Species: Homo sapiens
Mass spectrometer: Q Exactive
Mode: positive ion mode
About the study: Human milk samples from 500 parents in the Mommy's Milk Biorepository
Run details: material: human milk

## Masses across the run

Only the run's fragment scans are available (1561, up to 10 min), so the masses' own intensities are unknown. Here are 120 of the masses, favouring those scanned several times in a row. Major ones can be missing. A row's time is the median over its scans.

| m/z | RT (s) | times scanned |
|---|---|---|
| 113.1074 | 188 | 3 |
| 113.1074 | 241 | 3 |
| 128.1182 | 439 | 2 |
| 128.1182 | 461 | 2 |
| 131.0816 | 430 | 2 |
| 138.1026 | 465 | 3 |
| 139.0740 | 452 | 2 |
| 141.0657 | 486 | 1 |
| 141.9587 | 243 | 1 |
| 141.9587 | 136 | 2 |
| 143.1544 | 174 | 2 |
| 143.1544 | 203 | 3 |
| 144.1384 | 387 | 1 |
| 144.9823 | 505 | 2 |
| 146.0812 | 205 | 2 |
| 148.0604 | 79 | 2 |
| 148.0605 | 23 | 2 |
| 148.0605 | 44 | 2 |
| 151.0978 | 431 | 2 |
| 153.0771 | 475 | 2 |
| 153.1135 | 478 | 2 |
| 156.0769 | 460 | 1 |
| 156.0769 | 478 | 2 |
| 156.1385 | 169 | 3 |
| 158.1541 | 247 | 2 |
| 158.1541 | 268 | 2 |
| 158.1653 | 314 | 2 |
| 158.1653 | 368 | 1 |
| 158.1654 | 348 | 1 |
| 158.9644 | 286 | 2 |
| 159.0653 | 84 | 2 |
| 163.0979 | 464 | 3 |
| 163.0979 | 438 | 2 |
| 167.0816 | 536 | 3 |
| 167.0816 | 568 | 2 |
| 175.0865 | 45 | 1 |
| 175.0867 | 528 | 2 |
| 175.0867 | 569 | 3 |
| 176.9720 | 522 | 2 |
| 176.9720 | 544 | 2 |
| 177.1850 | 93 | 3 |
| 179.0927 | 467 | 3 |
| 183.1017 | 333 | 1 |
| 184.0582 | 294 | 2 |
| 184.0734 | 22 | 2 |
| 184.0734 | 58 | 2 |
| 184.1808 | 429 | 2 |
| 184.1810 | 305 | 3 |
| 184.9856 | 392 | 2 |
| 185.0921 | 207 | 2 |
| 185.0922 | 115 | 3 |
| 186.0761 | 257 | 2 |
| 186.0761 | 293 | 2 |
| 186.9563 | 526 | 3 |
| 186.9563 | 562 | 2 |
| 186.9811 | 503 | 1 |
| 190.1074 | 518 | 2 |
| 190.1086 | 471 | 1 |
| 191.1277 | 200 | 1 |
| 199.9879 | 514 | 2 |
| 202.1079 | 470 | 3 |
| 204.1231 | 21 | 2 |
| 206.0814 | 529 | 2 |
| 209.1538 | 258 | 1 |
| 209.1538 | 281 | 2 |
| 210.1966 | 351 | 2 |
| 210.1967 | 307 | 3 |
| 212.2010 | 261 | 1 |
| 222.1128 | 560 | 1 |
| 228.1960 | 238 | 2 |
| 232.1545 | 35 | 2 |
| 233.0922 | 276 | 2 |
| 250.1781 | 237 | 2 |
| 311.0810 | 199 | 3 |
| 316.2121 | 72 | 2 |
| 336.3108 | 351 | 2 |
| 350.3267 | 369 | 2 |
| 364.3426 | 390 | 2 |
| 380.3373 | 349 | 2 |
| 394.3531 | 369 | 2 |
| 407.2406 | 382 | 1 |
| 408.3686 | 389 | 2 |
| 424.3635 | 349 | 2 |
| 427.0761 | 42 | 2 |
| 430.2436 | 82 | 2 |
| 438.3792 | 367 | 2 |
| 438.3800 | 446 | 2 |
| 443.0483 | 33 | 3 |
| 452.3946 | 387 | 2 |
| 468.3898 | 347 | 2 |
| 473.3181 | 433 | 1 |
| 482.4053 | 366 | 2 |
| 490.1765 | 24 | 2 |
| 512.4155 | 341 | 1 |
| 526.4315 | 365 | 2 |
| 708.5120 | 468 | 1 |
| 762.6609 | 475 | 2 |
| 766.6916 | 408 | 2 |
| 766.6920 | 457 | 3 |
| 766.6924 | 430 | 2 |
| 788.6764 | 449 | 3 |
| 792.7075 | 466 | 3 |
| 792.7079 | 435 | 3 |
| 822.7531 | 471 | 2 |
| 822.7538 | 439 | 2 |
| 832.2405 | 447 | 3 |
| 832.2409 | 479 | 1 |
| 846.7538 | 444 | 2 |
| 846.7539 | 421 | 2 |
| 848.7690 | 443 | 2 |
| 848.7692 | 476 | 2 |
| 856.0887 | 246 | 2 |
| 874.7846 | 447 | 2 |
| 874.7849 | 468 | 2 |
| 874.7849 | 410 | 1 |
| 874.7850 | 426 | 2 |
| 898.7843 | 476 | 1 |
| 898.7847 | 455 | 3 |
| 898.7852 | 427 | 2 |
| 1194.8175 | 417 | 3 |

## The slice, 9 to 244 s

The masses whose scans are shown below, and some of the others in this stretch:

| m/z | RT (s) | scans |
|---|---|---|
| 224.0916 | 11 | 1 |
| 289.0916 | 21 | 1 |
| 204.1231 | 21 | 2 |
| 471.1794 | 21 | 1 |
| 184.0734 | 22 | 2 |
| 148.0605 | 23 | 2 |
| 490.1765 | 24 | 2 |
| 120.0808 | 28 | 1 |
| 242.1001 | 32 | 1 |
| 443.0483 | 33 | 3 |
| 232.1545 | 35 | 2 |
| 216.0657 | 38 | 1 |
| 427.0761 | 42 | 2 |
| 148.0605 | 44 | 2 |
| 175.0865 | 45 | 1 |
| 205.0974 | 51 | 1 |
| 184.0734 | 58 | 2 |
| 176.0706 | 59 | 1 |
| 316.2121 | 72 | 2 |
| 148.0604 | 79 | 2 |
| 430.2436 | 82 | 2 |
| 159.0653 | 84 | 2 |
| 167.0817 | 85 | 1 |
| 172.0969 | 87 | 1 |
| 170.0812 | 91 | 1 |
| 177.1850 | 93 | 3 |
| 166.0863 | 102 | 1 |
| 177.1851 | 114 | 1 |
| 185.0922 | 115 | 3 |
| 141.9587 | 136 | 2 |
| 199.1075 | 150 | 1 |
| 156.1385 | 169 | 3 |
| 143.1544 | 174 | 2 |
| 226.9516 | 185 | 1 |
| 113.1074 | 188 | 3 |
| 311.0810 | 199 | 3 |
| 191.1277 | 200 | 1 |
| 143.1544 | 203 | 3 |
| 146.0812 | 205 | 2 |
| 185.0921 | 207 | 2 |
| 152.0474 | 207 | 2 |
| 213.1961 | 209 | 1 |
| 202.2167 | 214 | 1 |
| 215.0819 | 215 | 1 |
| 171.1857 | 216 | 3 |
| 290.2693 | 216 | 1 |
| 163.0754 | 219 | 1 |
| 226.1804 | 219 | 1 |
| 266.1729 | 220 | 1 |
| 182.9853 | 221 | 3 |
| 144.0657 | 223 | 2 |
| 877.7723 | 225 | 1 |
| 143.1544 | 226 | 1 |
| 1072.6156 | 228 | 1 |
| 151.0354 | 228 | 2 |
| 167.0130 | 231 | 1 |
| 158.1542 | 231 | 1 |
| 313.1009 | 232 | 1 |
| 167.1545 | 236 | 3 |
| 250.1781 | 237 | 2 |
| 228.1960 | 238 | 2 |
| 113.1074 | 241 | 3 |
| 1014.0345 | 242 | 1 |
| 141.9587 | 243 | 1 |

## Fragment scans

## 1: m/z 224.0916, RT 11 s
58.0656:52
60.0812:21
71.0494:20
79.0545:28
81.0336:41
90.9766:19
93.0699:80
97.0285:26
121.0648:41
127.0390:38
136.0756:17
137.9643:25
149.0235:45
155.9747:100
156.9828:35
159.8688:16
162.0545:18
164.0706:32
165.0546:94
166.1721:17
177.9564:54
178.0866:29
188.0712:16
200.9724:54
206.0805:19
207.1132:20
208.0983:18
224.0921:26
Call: The ion is C11H14NO4+. Confidence 0.98.
Assigned peaks: 224.0921 precursor | 206.0805 C11H12NO3+ loss of H2O | 188.0712 C11H10NO2+ loss of 2 H2O | 178.0866 C10H12NO2+ loss of CH2O2 | 165.0546 C9H9O3+ loss of C2H5NO | 164.0706 C9H10NO2+ loss of C2H4O2 | 162.0545 C9H8NO2+ loss of C2H6O2 | 149.0235 C8H5O3+ loss of C3H9NO | 136.0756 C8H10NO+ loss of C3H4O3 | 127.0390 C6H7O3+ loss of C5H7NO | 121.0648 C8H9O+ | 97.0285 C5H5O2+ | 93.0699 C7H9+ | 81.0336 C5H5O+ | 79.0545 C6H7+ | 71.0494 C4H7O+ | 60.0812 C3H10N+ | 58.0656 C3H8N+

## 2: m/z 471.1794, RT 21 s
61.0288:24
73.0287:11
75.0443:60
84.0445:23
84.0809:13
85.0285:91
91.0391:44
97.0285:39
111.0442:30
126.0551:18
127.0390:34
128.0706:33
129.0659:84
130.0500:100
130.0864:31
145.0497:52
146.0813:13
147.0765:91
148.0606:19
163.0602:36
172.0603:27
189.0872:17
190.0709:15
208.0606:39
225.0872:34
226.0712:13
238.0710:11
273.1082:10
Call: Fragments with one fitting formula: 163.0602 C6H11O5+, 148.0606 C5H10NO4+, 147.0765 C5H11N2O3+, 146.0813 C6H12NO3+, 145.0497 C6H9O4+, 130.0864 C6H12NO2+, 130.0500 C5H8NO3+, 129.0659 C5H9N2O2+, 128.0706 C6H10NO2+, 127.0390 C6H7O3+, 126.0551 C6H8NO2+, 111.0442 C6H7O2+, 97.0285 C5H5O2+, 91.0391 C3H7O3+, 85.0285 C4H5O2+, 84.0809 C5H10N+, 84.0445 C4H6NO+, 75.0443 C3H7O2+, 73.0287 C3H5O2+, 61.0288 C2H5O2+. Possible markers: 163.0602 (hexose oxonium), 84.0445 (glutamate or glutamine fragment). Tentative formulas, best first: C21H31N2O8S+, score 0.49.

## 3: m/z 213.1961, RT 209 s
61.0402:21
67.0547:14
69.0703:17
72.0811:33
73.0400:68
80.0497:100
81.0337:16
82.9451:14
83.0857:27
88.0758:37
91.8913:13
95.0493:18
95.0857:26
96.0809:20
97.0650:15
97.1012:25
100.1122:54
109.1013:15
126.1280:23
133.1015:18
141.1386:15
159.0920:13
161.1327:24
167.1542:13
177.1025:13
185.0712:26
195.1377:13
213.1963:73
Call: Ion C12H25N2O+, likely [M+H]+ of C12H24N2O; structure open. A better scan would help confirm this. Confidence 0.80.
Assigned peaks: 213.1963 precursor | 167.1542 C10H19N2+ loss of C2H6O | 141.1386 C8H17N2+ loss of C4H8O | 126.1280 C8H16N+ loss of C4H9NO | 109.1013 C8H13+ | 100.1122 C6H14N+ | 97.1012 C7H13+ | 97.0650 C6H9O+ | 96.0809 C6H10N+ | 95.0857 C7H11+ | 95.0493 C6H7O+ | 88.0758 C4H10NO+ | 83.0857 C6H11+ | 81.0337 C5H5O+ | 80.0497 C5H6N+ | 73.0400 C2H5N2O+ | 72.0811 C4H10N+ | 69.0703 C5H9+ | 67.0547 C5H7+

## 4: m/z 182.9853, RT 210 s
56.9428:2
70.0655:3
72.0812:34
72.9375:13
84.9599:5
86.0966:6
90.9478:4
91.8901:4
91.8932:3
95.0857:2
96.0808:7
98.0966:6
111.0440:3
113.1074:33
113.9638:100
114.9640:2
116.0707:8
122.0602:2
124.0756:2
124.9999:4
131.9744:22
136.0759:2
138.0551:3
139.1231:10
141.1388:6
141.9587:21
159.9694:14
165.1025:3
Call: Likely inorganic or metal-containing ion. Confidence 0.80.

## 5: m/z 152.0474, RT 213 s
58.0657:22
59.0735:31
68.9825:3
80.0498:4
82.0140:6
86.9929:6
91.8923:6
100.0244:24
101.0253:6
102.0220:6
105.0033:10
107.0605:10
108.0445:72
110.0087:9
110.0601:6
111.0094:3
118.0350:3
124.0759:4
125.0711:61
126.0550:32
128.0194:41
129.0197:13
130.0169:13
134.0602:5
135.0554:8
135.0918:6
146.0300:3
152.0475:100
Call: Tentative composition C6H11KNO+. Another ion of the same compound would help confirm this. Some main peaks are unassigned, so the spectrum may be mixed.

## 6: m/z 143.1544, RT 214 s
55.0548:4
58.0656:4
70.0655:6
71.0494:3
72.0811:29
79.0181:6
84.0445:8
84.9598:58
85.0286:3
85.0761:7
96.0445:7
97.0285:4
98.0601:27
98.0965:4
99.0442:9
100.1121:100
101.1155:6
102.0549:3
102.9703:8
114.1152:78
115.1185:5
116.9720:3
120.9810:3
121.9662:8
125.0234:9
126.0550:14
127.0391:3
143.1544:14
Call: Ion C8H19N2+, likely [M+H]+ of C8H18N2; structure open. Confidence 0.72.
Assigned peaks: 143.1544 precursor | 100.1121 C6H14N+ loss of C2H5N | 85.0761 C4H9N2+ loss of C4H10 | 72.0811 C4H10N+ loss of C4H9N | 70.0655 C4H8N+ loss of C4H11N | 58.0656 C3H8N+ loss of C5H11N | 55.0548 C4H7+ loss of C4H12N2

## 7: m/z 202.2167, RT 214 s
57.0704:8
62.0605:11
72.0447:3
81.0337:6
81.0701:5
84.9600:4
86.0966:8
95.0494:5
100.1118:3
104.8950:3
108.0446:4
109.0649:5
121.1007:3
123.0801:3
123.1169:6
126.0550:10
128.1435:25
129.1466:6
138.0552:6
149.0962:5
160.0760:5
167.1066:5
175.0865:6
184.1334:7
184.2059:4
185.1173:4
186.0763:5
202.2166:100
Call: Ion C12H28NO+, likely [M+H]+ of C12H27NO; structure open.

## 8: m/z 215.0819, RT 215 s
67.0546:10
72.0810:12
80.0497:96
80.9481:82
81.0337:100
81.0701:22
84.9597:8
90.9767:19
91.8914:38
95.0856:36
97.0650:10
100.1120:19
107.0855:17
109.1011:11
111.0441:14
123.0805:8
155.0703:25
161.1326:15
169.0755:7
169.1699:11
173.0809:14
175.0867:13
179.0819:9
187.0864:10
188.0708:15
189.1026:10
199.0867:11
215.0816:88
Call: The ion is C12H11N2O2+. A better scan would help confirm this.

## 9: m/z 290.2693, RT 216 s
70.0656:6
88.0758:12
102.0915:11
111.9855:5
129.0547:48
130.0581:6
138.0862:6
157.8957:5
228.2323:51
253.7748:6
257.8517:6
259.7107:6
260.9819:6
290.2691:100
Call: [M+H]+ of C16H35NO3; a weak lead is 2-[decyl-[2-(2-hydroxyethoxy)ethyl]amino]ethanol, CCCCCCCCCCN(CCO)CCOCCO or something close to it.

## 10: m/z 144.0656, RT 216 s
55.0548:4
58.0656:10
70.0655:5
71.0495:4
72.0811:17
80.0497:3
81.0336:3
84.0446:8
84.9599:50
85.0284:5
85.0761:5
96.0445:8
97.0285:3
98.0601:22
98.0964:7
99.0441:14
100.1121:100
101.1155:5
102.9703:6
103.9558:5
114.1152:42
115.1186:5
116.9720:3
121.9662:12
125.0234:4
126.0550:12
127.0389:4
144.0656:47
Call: The ion is C6H10NO3+. Another ion of the same compound would help confirm this. Some main peaks are unassigned, so the spectrum may be mixed.

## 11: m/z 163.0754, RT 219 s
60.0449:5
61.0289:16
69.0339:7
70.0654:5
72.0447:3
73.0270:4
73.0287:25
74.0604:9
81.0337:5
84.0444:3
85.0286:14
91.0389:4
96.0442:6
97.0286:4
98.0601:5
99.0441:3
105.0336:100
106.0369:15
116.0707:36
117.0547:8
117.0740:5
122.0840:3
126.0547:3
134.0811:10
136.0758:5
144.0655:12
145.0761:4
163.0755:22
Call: Tentatively Benzoylacetone, CC(=O)CC(=O)c1ccccc1 (C10H10O2, [M+H]+). Confidence 0.69.
Assigned peaks: 163.0755 precursor | 105.0336 C7H5O+ loss of C3H6O | 85.0286 C4H5O2+ loss of C6H6 | 81.0337 C5H5O+ loss of C5H6O | 73.0287 C3H5O2+ loss of C7H6 | 69.0339 C4H5O+ loss of C6H6O | 61.0289 C2H5O2+
Ranked candidates for C10H10O2 [M+H]+: Benzoylacetone, CC(=O)CC(=O)c1ccccc1 (69%) | not listed (31%)

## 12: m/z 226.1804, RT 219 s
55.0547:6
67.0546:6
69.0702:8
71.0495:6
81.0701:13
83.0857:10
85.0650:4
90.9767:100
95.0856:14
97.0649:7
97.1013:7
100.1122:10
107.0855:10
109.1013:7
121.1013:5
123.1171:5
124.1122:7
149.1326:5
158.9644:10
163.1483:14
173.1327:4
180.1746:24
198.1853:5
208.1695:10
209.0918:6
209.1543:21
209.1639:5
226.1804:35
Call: Tentative composition C13H24NO2+.

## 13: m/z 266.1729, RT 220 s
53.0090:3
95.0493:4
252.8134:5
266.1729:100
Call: The ion is C13H25NNaO3+. Another ion of the same compound would help confirm this.

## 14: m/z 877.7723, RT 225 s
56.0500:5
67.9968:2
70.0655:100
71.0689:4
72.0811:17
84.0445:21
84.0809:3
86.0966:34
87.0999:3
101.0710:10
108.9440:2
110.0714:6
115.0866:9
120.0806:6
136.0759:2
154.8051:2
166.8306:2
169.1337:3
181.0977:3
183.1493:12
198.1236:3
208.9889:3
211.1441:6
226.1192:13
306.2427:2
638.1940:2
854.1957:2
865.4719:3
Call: Fragments with one fitting formula: 120.0806 C8H10N+, 115.0866 C5H11N2O+, 110.0714 C5H8N3+, 101.0710 C4H9N2O+, 86.0966 C5H12N+, 84.0445 C4H6NO+, 72.0811 C4H10N+, 70.0655 C4H8N+, 56.0500 C3H6N+. Possible markers: 86.0966 (leucine or isoleucine immonium), 84.0445 (glutamate or glutamine fragment), 70.0655 (proline immonium).

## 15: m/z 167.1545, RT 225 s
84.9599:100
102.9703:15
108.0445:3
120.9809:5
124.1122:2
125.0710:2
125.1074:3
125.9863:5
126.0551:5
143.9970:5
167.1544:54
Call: Tentative composition C10H19N2+. Another ion of the same compound would help confirm this. Some main peaks are unassigned, so the spectrum may be mixed.

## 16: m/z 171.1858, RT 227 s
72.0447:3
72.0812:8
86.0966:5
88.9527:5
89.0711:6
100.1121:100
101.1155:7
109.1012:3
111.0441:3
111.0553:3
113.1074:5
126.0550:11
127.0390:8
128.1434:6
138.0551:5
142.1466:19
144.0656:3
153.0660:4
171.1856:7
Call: Ion C10H23N2+, likely [M+H]+ of C10H22N2; structure open. Confidence 0.88.
Assigned peaks: 171.1856 precursor | 128.1434 C8H18N+ loss of C2H5N | 113.1074 C6H13N2+ loss of C4H10 | 100.1121 C6H14N+ loss of C4H9N | 86.0966 C5H12N+ loss of C5H11N | 72.0812 C4H10N+ loss of C6H13N

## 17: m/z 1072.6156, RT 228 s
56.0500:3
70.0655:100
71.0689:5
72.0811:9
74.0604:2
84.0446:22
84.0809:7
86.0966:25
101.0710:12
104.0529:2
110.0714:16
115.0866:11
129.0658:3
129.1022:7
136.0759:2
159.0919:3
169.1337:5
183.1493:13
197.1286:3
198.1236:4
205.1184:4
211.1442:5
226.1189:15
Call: Fragments with one fitting formula: 169.1337 C9H17N2O+, 129.1022 C6H13N2O+, 115.0866 C5H11N2O+, 110.0714 C5H8N3+, 101.0710 C4H9N2O+, 86.0966 C5H12N+, 84.0809 C5H10N+, 84.0446 C4H6NO+, 72.0811 C4H10N+, 70.0655 C4H8N+. Possible markers: 110.0714 (histidine immonium), 86.0966 (leucine or isoleucine immonium), 84.0446 (glutamate or glutamine fragment).

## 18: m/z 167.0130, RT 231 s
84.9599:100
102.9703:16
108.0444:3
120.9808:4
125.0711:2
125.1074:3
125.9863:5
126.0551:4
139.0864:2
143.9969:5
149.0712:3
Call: Likely calcium adduct ion: CaC5H7N2O2+. Confidence 0.65.

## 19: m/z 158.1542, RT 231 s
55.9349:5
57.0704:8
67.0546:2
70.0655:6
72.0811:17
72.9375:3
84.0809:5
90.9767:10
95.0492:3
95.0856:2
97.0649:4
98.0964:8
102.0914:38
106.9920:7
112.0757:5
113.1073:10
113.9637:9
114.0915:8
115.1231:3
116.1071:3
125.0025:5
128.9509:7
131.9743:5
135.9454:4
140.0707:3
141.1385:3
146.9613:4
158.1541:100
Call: Ion C9H20NO+, likely [M+H]+ of C9H19NO; structure open. Confidence 0.87.
Assigned peaks: 158.1541 precursor | 116.1071 C6H14NO+ loss of C3H6 | 114.0915 C6H12NO+ loss of C3H8 | 102.0914 C5H12NO+ loss of C4H8 | 98.0964 C6H12N+ loss of C3H8O | 95.0856 C7H11+ | 84.0809 C5H10N+ loss of C4H10O | 72.0811 C4H10N+ loss of C5H10O | 70.0655 C4H8N+ loss of C5H12O | 67.0546 C5H7+ | 57.0704 C4H9+
Ranked candidates for C9H19NO [M+H]+: N-(2-methylpropyl)pentanamide, CCCCC(=O)NCC(C)C (11%) | 3-methyl-N-(2-methylpropyl)butanamide, CC(C)CNC(=O)CC(C)C (8%) | N,N-dibutylformamide, CCCCN(C=O)CCCC (4%) | not listed (77%)

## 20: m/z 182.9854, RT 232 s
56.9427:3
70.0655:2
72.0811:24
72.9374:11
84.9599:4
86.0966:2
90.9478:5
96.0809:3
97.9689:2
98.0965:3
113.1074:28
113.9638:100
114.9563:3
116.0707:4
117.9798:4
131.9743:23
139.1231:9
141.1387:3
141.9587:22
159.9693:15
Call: Likely inorganic or metal-containing ion. Confidence 0.80.

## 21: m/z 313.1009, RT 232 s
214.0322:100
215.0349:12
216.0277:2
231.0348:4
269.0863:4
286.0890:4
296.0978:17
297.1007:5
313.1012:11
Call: Tentative composition C17H17N2O2S+. Confidence 0.67.
Assigned peaks: 313.1012 precursor | 296.0978 C17H16N2OS+• | 286.0890 C16H16NO2S+ loss of HCN | 214.0322 C12H8NOS+ loss of C5H9NO

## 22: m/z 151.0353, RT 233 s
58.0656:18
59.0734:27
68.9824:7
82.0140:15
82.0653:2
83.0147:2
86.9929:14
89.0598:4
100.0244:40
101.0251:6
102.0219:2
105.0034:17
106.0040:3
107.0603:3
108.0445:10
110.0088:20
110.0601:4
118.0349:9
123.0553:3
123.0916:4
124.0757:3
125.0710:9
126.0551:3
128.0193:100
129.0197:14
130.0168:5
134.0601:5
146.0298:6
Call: Likely magnesium adduct ion: MgC5H7N2O2+. A better scan would help confirm this. Confidence 0.77.

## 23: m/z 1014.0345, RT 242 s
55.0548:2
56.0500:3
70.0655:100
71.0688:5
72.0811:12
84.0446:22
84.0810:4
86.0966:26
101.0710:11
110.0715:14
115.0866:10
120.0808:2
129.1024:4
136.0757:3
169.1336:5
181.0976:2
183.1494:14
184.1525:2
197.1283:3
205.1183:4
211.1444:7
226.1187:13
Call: Fragments with one fitting formula: 115.0866 C5H11N2O+, 110.0715 C5H8N3+, 101.0710 C4H9N2O+, 86.0966 C5H12N+, 84.0446 C4H6NO+, 72.0811 C4H10N+, 70.0655 C4H8N+. Possible markers: 86.0966 (leucine or isoleucine immonium), 84.0446 (glutamate or glutamine fragment), 70.0655 (proline immonium).

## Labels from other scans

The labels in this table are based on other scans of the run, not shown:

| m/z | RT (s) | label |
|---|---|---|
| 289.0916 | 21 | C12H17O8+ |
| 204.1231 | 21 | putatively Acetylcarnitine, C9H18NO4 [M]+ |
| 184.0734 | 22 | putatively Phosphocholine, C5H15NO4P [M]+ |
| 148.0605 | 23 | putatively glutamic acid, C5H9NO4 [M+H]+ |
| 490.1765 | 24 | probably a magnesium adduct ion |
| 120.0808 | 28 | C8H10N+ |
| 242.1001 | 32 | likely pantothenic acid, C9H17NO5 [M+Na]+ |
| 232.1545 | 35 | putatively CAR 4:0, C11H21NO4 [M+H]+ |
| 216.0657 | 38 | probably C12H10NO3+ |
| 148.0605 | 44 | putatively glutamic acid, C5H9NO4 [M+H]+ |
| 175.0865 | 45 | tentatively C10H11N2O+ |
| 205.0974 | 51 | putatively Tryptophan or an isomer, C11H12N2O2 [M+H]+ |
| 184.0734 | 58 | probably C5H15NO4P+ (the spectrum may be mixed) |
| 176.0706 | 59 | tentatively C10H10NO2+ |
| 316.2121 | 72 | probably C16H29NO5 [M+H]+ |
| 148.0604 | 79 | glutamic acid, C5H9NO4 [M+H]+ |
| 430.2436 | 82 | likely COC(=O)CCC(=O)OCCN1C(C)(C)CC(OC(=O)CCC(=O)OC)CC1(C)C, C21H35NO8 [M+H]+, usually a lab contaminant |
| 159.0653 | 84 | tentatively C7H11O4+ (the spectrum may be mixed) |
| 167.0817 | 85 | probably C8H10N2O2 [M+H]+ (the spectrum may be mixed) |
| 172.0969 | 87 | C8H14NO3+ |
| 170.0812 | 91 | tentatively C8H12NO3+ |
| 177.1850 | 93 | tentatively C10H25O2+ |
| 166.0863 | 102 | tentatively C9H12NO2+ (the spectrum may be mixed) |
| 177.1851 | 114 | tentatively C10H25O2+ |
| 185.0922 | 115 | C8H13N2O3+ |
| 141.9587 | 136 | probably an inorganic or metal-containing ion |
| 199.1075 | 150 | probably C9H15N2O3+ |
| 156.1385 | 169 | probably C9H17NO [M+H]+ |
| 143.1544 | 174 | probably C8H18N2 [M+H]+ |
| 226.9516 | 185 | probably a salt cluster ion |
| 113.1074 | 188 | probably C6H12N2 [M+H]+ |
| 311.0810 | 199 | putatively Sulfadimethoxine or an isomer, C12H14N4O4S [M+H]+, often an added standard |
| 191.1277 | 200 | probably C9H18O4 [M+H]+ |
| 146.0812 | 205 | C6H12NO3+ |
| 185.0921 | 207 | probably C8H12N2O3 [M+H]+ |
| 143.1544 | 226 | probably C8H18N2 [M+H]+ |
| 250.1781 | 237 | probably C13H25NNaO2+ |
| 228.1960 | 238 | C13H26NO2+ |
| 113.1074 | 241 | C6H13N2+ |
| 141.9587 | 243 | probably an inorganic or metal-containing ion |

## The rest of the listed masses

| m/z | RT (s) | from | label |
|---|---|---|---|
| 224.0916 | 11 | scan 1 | C11H14NO4+ |
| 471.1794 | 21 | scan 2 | unassigned |
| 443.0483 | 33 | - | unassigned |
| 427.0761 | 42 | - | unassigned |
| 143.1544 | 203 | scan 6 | probably C8H18N2 [M+H]+ |
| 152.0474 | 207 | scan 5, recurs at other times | tentatively C6H11KNO+ (the spectrum may be mixed) (perhaps background, or a peak's tail) |
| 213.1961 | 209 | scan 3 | probably C12H24N2O [M+H]+ |
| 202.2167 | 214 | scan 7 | probably C12H27NO [M+H]+ |
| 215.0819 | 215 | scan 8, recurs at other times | probably C12H11N2O2+ (perhaps background, or a peak's tail) |
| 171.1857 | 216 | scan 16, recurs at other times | probably C10H22N2 [M+H]+ (perhaps background, or a peak's tail) |
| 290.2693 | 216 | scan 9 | tentatively 2-[decyl-[2-(2-hydroxyethoxy)ethyl]amino]ethanol or an isomer, C16H35NO3 [M+H]+, usually a lab contaminant |
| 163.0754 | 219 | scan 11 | tentatively Benzoylacetone, C10H10O2 [M+H]+ |
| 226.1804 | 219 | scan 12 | tentatively C13H24NO2+ |
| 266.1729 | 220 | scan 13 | probably C13H25NNaO3+ |
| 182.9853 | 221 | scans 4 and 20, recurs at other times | probably an inorganic or metal-containing ion (perhaps background, or a peak's tail) |
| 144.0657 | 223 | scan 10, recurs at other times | probably C6H10NO3+ (the spectrum may be mixed) (perhaps background, or a peak's tail) |
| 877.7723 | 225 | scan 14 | unassigned |
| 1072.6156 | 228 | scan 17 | unassigned |
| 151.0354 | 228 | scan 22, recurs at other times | probably a magnesium adduct ion (perhaps background, or a peak's tail) |
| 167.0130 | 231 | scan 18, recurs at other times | probably a calcium adduct ion (perhaps background, or a peak's tail) |
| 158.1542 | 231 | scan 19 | probably C9H19NO [M+H]+ |
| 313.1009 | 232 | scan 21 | tentatively C17H17N2O2S+ |
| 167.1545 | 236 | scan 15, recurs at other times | tentatively C10H19N2+ (the spectrum may be mixed) (perhaps background, or a peak's tail) |
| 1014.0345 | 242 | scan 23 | unassigned |